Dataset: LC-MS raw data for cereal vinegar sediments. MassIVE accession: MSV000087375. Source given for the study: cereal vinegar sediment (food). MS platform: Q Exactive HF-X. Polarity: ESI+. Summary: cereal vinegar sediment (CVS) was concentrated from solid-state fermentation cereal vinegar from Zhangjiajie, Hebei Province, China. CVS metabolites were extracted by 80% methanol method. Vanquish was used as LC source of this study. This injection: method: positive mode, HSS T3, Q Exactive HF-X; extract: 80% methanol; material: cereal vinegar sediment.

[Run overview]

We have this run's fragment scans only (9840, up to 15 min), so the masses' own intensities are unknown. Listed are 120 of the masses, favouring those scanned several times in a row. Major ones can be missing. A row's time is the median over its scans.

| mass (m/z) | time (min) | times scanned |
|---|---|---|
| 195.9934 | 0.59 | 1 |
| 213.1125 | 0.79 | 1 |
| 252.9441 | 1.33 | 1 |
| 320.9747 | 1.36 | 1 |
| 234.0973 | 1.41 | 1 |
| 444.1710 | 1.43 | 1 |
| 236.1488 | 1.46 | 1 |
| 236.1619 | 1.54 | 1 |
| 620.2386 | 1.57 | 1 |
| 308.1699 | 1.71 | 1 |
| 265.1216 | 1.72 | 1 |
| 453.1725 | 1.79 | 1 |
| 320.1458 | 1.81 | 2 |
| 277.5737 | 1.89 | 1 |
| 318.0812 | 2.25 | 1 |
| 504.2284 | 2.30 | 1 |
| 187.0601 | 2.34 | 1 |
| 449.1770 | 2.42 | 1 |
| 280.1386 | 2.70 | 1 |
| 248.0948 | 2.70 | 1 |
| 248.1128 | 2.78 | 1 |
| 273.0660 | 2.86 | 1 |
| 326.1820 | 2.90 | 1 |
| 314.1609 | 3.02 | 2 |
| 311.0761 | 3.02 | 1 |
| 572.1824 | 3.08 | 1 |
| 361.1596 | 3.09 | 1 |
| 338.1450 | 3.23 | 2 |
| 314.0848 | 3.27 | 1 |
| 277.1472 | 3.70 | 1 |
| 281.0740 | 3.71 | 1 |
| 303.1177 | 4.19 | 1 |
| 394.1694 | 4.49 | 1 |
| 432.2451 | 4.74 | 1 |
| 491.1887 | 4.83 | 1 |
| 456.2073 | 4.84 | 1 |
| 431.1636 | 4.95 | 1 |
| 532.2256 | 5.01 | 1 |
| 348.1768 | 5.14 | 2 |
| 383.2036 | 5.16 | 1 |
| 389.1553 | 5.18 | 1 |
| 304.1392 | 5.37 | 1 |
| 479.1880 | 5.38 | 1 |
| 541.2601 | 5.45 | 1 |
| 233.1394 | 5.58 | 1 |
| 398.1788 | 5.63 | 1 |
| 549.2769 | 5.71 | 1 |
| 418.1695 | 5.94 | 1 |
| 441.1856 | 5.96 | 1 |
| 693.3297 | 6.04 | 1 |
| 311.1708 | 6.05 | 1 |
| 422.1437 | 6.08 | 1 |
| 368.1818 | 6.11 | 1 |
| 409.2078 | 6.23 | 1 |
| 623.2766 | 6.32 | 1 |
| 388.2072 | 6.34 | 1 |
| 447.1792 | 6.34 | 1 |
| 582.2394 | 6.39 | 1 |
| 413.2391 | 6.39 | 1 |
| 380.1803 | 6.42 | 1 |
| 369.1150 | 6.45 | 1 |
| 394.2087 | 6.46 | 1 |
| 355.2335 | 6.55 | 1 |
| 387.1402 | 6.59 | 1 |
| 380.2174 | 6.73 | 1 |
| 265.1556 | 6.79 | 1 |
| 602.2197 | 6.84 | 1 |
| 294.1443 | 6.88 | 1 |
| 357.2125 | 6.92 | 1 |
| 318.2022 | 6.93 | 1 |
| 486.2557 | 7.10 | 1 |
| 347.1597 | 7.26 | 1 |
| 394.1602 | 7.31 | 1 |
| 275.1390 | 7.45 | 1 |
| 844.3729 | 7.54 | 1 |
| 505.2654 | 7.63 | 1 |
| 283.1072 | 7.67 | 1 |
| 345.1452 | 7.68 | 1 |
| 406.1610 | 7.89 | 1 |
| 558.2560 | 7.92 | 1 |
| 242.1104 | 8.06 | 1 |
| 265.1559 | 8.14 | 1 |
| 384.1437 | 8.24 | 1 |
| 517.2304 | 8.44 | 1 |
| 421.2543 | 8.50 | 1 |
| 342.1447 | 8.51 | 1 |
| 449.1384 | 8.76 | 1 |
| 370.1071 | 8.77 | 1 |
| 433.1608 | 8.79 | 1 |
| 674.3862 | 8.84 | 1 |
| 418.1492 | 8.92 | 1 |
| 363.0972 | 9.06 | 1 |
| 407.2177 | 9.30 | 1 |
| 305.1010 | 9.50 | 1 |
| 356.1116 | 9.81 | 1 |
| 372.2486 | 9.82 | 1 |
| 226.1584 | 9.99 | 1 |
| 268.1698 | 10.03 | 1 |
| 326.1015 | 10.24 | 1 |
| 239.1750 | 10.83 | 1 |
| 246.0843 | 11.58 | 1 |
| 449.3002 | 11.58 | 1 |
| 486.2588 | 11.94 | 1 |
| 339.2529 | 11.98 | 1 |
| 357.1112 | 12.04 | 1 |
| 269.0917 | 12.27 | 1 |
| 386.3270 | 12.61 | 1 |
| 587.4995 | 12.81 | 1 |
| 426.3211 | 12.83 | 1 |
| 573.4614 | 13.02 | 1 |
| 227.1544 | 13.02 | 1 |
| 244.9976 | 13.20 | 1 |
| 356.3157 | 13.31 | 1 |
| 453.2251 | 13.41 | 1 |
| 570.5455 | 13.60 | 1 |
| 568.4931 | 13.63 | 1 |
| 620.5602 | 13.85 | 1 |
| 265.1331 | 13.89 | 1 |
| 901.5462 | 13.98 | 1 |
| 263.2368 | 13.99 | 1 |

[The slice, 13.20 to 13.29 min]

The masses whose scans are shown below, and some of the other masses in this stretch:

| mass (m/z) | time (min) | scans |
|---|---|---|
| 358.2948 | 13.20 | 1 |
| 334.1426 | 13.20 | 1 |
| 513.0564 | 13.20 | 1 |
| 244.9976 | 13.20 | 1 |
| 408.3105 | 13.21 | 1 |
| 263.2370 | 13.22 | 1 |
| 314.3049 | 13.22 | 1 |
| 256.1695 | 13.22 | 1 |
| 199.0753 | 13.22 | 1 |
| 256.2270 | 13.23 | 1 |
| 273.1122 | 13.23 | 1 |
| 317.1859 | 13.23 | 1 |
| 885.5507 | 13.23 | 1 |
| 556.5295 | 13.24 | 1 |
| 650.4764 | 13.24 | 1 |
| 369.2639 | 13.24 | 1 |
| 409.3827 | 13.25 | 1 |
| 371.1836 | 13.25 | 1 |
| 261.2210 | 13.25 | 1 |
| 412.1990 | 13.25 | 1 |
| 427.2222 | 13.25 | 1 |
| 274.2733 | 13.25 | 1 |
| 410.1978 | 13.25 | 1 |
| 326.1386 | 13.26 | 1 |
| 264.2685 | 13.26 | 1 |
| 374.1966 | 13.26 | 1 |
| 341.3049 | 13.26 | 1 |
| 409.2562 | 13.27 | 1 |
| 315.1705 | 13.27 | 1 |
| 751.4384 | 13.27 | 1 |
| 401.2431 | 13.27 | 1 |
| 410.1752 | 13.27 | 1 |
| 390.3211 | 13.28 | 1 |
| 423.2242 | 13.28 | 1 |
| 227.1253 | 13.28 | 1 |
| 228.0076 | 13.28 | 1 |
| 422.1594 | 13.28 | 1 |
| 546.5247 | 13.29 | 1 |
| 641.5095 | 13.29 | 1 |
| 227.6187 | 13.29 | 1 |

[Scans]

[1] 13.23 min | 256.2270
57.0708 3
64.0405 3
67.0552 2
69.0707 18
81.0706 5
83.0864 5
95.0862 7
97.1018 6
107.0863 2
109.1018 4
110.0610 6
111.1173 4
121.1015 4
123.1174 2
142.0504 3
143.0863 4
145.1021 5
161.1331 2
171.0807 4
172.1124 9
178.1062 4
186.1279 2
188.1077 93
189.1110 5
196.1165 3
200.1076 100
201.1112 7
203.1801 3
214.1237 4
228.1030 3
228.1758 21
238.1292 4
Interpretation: Best ion formula, uncertain: C15H30NO2+. The call may need more than this one scan.

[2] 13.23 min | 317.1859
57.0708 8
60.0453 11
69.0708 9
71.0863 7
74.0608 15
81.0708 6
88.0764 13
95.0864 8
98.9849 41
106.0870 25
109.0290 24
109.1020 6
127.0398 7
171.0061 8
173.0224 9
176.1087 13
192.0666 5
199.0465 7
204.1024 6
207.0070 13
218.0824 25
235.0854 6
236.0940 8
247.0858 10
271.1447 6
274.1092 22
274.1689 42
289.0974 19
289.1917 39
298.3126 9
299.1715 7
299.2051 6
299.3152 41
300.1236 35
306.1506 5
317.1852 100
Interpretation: Best ion formula, uncertain: C18H25N2O3+. The call may need more than this one scan. Confidence 0.71.
Chance of each structure for C18H26N2O4 [M+H-H2O]+: Simplicilliumtide H, CCC(C)C(NC(C)=O)C(=O)N(C)C(Cc1ccccc1)C(=O)O (22%); CC(=O)NC(CC(C)C)C(=O)N(C)C(Cc1ccccc1)C(=O)O (in silico) (3%); something else (75%)
Annotated peaks: 57.0708 = C4H9+; 60.0453 = C2H6NO+; 69.0708 = C5H9+; 71.0863 = C5H11+; 74.0608 = C3H8NO+; 81.0708 = C6H9+; 88.0764 = C4H10NO+; 95.0864 = C7H11+; 106.0870 = C4H12NO2+; 109.0290 = C6H5O2+; 109.1020 = C8H13+; 127.0398 = C6H7O3+; 176.1087 = C11H14NO+; 192.0666 = C10H10NO3+; 204.1024 = C12H14NO2+; 218.0824 = C12H12NO3+ loss of C6H13N; 271.1447 = C16H19N2O2+ loss of C2H6O; 274.1689 = C16H22N2O2+•; 289.1917 = C17H25N2O2+ loss of CO; 317.1852 = C18H25N2O3+ (precursor)

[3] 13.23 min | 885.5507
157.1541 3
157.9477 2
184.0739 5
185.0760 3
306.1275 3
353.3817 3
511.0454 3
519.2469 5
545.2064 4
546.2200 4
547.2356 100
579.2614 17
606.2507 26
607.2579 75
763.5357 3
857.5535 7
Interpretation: Tentatively Pheophytin-b, C=Cc1c(C)c2cc3nc(c4c5[nH]c(cc6nc(cc1[nH]2)C(C=O)=C6CC)c(C)c5C(=O)C4C(=O)OC)C(CCC(=O)OCC=C(C)CCCC(C)CCCC(C)CCCC(C)C)C3C or a related isomer (C55H72N4O6, [M+H]+). Confidence 0.66.
Annotated peaks: 547.2356 = C33H31N4O4+; 579.2614 = C34H35N4O5+; 606.2507 = C35H34N4O6+•; 607.2579 = C35H35N4O6+

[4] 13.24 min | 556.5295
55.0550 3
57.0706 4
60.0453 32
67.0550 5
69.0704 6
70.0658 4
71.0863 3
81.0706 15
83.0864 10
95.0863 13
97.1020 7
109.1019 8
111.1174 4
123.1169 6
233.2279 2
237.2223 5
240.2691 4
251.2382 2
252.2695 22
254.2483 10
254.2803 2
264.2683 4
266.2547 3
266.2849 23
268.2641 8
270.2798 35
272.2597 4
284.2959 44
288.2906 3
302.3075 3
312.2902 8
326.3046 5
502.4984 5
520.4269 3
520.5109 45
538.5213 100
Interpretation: Likely the lipid Cer 34:0;O3 (C34H69NO4, [M+H]+). Confidence 0.88.
Annotated peaks: 57.0706 = C4H9+; 60.0453 = C2H6NO+; 67.0550 = C5H7+; 69.0704 = C5H9+; 70.0658 = C4H8N+; 81.0706 = C6H9+; 83.0864 = C6H11+; 95.0863 = C7H11+; 97.1020 = C7H13+; 109.1019 = C8H13+; 123.1169 = C9H15+; 237.2223 = C16H29O+; 252.2695 = C17H34N+; 254.2483 = C16H32NO+; 266.2849 = C18H36N+; 268.2641 = C17H34NO+; 270.2798 = C17H36NO+; 284.2959 = C18H38NO+; 312.2902 = C19H38NO2+; 520.5109 = C34H66NO2+ loss of 2 H2O; 538.5213 = C34H68NO3+ loss of H2O

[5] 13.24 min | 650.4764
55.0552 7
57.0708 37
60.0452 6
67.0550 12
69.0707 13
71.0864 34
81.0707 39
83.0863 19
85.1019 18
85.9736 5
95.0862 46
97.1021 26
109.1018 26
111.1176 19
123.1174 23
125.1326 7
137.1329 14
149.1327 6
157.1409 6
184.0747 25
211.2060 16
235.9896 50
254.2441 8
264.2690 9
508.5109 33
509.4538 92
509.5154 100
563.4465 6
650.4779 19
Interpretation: Ion formula C34H69NO8P+; adduct and structure open. Confidence 1.00.
Annotated peaks: 55.0552 = C4H7+; 57.0708 = C4H9+; 60.0452 = C2H6NO+; 67.0550 = C5H7+; 69.0707 = C5H9+; 71.0864 = C5H11+; 81.0707 = C6H9+; 83.0863 = C6H11+; 85.1019 = C6H13+; 95.0862 = C7H11+; 97.1021 = C7H13+; 109.1018 = C8H13+; 111.1176 = C8H15+; 123.1174 = C9H15+; 125.1326 = C9H17+; 137.1329 = C10H17+; 149.1327 = C11H17+; 184.0747 = C5H15NO4P+; 211.2060 = C14H27O+; 264.2690 = C18H34N+; 508.5109 = C33H66NO2+; 563.4465 = C31H64O6P+ loss of C3H5NO2; 650.4779 = C34H69NO8P+ (precursor)

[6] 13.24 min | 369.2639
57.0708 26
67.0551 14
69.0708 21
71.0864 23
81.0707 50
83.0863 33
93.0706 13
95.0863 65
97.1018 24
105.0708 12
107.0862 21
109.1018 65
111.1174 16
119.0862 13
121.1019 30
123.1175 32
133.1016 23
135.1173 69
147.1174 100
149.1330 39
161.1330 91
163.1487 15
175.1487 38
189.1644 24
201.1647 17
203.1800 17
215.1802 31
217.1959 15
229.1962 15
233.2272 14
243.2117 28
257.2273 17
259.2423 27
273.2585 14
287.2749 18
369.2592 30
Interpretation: Candidate ion formulas, none certain: C21H37O5+ 0.79. The first would be C21H36O5 as [M+H]+. Assuming C21H37O5+: assigned product ions: 273.2585 C20H33+, 259.2423 C19H31+, 257.2273 C19H29+, 243.2117 C18H27+, 233.2272 C17H29+, 217.1959 C16H25+, 203.1800 C15H23+, 201.1647 C15H21+, 189.1644 C14H21+, 175.1487 C13H19+, 163.1487 C12H19+, 161.1330 C12H17+, 149.1330 C11H17+, 147.1174 C11H15+, 135.1173 C10H15+, 133.1016 C10H13+, 123.1175 C9H15+, 121.1019 C9H13+, 119.0862 C9H11+, 111.1174 C8H15+, 109.1018 C8H13+, 107.0862 C8H11+, 105.0708 C8H9+, 97.1018 C7H13+, 95.0863 C7H11+, 93.0706 C7H9+, 83.0863 C6H11+, 81.0707 C6H9+, 71.0864 C5H11+, 69.0708 C5H9+, 67.0551 C5H7+, 57.0708 C4H9+.

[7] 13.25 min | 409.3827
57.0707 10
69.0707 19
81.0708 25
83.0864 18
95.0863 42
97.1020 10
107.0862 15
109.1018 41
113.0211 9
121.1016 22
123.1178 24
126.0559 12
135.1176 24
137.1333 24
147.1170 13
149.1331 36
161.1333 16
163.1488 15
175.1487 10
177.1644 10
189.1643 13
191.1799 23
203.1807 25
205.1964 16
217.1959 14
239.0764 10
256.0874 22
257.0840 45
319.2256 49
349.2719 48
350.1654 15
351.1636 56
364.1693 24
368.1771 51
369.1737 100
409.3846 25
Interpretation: Best ion formula, uncertain: C30H49+. Confidence 0.89.
Annotated peaks: 57.0707 = C4H9+; 69.0707 = C5H9+; 81.0708 = C6H9+; 83.0864 = C6H11+; 95.0863 = C7H11+; 97.1020 = C7H13+; 107.0862 = C8H11+; 109.1018 = C8H13+; 121.1016 = C9H13+; 123.1178 = C9H15+; 135.1176 = C10H15+; 137.1333 = C10H17+; 147.1170 = C11H15+; 149.1331 = C11H17+; 161.1333 = C12H17+; 163.1488 = C12H19+; 175.1487 = C13H19+; 177.1644 = C13H21+; 189.1643 = C14H21+; 191.1799 = C14H23+; 203.1807 = C15H23+; 205.1964 = C15H25+; 217.1959 = C16H25+; 409.3846 = C30H49+ (precursor)

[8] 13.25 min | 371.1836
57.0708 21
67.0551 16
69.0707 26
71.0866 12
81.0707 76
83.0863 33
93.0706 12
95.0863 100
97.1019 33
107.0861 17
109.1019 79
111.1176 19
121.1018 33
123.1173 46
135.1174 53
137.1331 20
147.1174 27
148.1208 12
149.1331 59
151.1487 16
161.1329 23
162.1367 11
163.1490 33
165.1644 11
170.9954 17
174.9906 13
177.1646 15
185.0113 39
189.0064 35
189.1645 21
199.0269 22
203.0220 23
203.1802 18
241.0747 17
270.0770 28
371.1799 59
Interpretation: Low-mass fragments fit 165.1644 C12H21+, 163.1490 C12H19+, 161.1329 C12H17+, 151.1487 C11H19+, 149.1331 C11H17+, 147.1174 C11H15+, 137.1331 C10H17+, 135.1174 C10H15+, 123.1173 C9H15+, 121.1018 C9H13+, 111.1176 C8H15+, 109.1019 C8H13+, 107.0861 C8H11+, 97.1019 C7H13+, 95.0863 C7H11+, 93.0706 C7H9+, 83.0863 C6H11+, 81.0707 C6H9+, 69.0707 C5H9+.

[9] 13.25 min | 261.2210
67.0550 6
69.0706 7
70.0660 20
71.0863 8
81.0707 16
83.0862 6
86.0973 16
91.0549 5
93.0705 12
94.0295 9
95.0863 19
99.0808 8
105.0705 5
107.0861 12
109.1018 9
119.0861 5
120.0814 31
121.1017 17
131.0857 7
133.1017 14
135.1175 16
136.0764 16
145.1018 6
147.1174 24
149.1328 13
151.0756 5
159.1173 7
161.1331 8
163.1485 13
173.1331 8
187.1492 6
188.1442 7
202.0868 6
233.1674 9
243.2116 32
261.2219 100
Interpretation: Precursor loses H2O to 243.2116. Low-mass fragments fit 173.1331 C13H17+, 163.1485 C12H19+, 161.1331 C12H17+, 159.1173 C12H15+, 149.1328 C11H17+, 147.1174 C11H15+, 145.1018 C11H13+, 135.1175 C10H15+, 133.1017 C10H13+, 131.0857 C10H11+, 121.1017 C9H13+, 119.0861 C9H11+, 109.1018 C8H13+, 107.0861 C8H11+, 105.0705 C8H9+, 99.0808 C6H11O+, 95.0863 C7H11+, 93.0705 C7H9+, 91.0549 C7H7+, 83.0862 C6H11+, 81.0707 C6H9+, 71.0863 C5H11+, 69.0706 C5H9+, 67.0550 C5H7+.

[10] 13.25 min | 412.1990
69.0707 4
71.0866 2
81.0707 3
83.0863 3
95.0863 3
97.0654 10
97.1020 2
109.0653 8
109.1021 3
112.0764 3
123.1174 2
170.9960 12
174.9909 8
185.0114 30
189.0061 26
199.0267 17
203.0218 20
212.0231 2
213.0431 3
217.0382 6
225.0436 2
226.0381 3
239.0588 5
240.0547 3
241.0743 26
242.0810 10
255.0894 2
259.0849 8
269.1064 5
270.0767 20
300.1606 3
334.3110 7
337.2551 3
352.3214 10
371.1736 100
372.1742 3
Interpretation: Low-mass fragments fit 109.0653 C7H9O+, 97.0654 C6H9O+.

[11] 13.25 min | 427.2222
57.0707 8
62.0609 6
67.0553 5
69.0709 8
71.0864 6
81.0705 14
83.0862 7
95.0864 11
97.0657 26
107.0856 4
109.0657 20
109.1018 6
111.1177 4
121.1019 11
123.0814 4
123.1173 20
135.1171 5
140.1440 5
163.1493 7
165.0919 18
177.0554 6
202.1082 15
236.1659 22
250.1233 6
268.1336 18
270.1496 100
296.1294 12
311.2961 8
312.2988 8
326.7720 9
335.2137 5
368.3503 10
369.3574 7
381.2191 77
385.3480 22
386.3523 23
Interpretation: C24H31N2O5+; most likely C24H30N2O5 as [M+H]+. No structure assigned. Confidence 0.87.
Annotated peaks: 57.0707 = C4H9+; 62.0609 = C2H8NO+; 67.0553 = C5H7+; 69.0709 = C5H9+; 71.0864 = C5H11+; 81.0705 = C6H9+; 83.0862 = C6H11+; 95.0864 = C7H11+; 97.0657 = C6H9O+; 107.0856 = C8H11+; 109.0657 = C7H9O+; 109.1018 = C8H13+; 111.1177 = C8H15+; 121.1019 = C9H13+; 123.0814 = C8H11O+; 123.1173 = C9H15+; 135.1171 = C10H15+; 140.1440 = C9H18N+; 163.1493 = C12H19+; 165.0919 = C10H13O2+; 177.0554 = C10H9O3+; 202.1082 = C9H16NO4+; 236.1659 = C14H22NO2+; 250.1233 = C17H16NO+; 268.1336 = C17H18NO2+; 270.1496 = C17H20NO2+; 296.1294 = C18H18NO3+; 335.2137 = C22H27N2O+ loss of C2H4O4; 381.2191 = C23H29N2O3+ loss of CH2O2

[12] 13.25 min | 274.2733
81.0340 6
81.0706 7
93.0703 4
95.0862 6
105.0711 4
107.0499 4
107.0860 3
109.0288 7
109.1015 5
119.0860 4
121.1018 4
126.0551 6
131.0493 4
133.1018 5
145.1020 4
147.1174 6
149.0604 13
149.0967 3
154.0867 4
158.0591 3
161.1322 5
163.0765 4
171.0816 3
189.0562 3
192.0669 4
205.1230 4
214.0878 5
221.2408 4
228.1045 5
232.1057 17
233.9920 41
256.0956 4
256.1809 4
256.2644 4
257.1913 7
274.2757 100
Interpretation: Precursor loses H2O to 256.2644.

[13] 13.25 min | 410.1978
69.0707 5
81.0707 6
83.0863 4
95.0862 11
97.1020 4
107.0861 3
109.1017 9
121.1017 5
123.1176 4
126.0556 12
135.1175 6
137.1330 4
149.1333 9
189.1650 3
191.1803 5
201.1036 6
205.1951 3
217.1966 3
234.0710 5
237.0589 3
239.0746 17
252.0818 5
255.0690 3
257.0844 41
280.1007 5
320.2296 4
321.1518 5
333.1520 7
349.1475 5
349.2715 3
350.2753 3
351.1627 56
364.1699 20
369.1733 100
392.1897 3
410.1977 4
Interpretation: Low-mass fragments fit 149.1333 C11H17+, 135.1175 C10H15+, 126.0556 C6H8NO2+, 109.1017 C8H13+, 95.0862 C7H11+, 81.0707 C6H9+.

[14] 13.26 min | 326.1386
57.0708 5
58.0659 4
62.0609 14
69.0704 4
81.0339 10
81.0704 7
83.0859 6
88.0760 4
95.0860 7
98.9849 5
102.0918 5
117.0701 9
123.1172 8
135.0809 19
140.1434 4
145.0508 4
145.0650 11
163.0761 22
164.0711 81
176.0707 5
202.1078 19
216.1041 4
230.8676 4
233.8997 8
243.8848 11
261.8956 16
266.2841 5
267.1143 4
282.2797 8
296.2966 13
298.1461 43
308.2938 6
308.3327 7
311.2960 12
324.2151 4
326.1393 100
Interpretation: Best ion formula, uncertain: C19H20NO4+. Confidence 0.72.
Annotated peaks: 57.0708 = C4H9+; 58.0659 = C3H8N+; 62.0609 = C2H8NO+; 69.0704 = C5H9+; 81.0339 = C5H5O+; 81.0704 = C6H9+; 83.0859 = C6H11+; 88.0760 = C4H10NO+; 95.0860 = C7H11+; 102.0918 = C5H12NO+; 117.0701 = C9H9+; 123.1172 = C9H15+; 135.0809 = C9H11O+; 145.0508 = C6H9O4+; 145.0650 = C10H9O+; 163.0761 = C10H11O2+; 164.0711 = C9H10NO2+; 176.0707 = C10H10NO2+; 298.1461 = C18H20NO3+ loss of CO; 326.1393 = C19H20NO4+ (precursor)

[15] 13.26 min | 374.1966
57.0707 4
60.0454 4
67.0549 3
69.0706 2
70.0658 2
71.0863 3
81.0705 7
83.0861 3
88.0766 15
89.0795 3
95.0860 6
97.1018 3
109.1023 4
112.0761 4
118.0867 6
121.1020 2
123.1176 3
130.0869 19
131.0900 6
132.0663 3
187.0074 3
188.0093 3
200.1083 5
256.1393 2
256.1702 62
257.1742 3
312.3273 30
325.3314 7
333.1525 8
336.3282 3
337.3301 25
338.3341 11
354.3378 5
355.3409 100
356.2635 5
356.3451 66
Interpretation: Low-mass fragments fit 130.0869 C6H12NO2+, 118.0867 C5H12NO2+, 95.0860 C7H11+, 88.0766 C4H10NO+, 81.0705 C6H9+.

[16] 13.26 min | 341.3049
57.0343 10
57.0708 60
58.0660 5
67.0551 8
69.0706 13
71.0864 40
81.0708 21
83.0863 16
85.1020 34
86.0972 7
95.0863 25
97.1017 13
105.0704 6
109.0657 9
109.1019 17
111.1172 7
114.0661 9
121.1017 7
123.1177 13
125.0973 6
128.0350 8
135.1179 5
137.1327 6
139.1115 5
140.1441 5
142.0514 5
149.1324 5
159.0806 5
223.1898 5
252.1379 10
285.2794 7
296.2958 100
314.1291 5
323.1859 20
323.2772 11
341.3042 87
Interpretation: Low-mass fragments fit 140.1441 C9H18N+, 137.1327 C10H17+, 128.0350 C5H6NO3+, 123.1177 C9H15+, 121.1017 C9H13+, 111.1172 C8H15+, 109.1019 C8H13+, 109.0657 C7H9O+, 105.0704 C8H9+, 97.1017 C7H13+, 95.0863 C7H11+, 86.0972 C5H12N+, 85.1020 C6H13+, 83.0863 C6H11+, 69.0706 C5H9+, 67.0551 C5H7+.

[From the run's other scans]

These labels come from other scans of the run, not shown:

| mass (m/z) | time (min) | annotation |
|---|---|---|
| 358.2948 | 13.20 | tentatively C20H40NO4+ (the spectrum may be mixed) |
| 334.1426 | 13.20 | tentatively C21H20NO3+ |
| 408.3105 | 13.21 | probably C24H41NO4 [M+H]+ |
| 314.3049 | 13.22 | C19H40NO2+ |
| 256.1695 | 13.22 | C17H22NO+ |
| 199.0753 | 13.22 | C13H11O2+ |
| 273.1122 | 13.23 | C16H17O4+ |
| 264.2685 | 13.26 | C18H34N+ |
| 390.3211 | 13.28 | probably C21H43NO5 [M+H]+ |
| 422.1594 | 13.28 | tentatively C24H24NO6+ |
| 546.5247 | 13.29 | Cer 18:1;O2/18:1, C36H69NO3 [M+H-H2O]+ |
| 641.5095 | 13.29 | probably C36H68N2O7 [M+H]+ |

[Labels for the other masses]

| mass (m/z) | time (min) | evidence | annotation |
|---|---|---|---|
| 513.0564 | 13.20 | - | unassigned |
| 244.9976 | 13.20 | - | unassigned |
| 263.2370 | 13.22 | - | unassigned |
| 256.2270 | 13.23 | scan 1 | tentatively C15H30NO2+ |
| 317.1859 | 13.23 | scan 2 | tentatively C18H25N2O3+ |
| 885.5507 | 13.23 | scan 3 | tentatively Pheophytin-b or an isomer, C55H72N4O6 [M+H]+ |
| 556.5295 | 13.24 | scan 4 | likely Cer 34:0;O3, C34H69NO4 [M+H]+ |
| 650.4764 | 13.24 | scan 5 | C34H69NO8P+ |
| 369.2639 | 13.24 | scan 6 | unassigned |
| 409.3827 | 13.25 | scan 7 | tentatively C30H49+ |
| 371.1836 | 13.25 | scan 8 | unassigned |
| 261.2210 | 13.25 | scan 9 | unassigned |
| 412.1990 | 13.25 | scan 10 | unassigned |
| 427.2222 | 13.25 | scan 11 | probably C24H30N2O5 [M+H]+ |
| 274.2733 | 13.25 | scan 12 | unassigned |
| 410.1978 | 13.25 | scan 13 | unassigned |
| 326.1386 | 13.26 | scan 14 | tentatively C19H20NO4+ |
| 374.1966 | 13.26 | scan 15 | unassigned |
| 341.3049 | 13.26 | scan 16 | unassigned |
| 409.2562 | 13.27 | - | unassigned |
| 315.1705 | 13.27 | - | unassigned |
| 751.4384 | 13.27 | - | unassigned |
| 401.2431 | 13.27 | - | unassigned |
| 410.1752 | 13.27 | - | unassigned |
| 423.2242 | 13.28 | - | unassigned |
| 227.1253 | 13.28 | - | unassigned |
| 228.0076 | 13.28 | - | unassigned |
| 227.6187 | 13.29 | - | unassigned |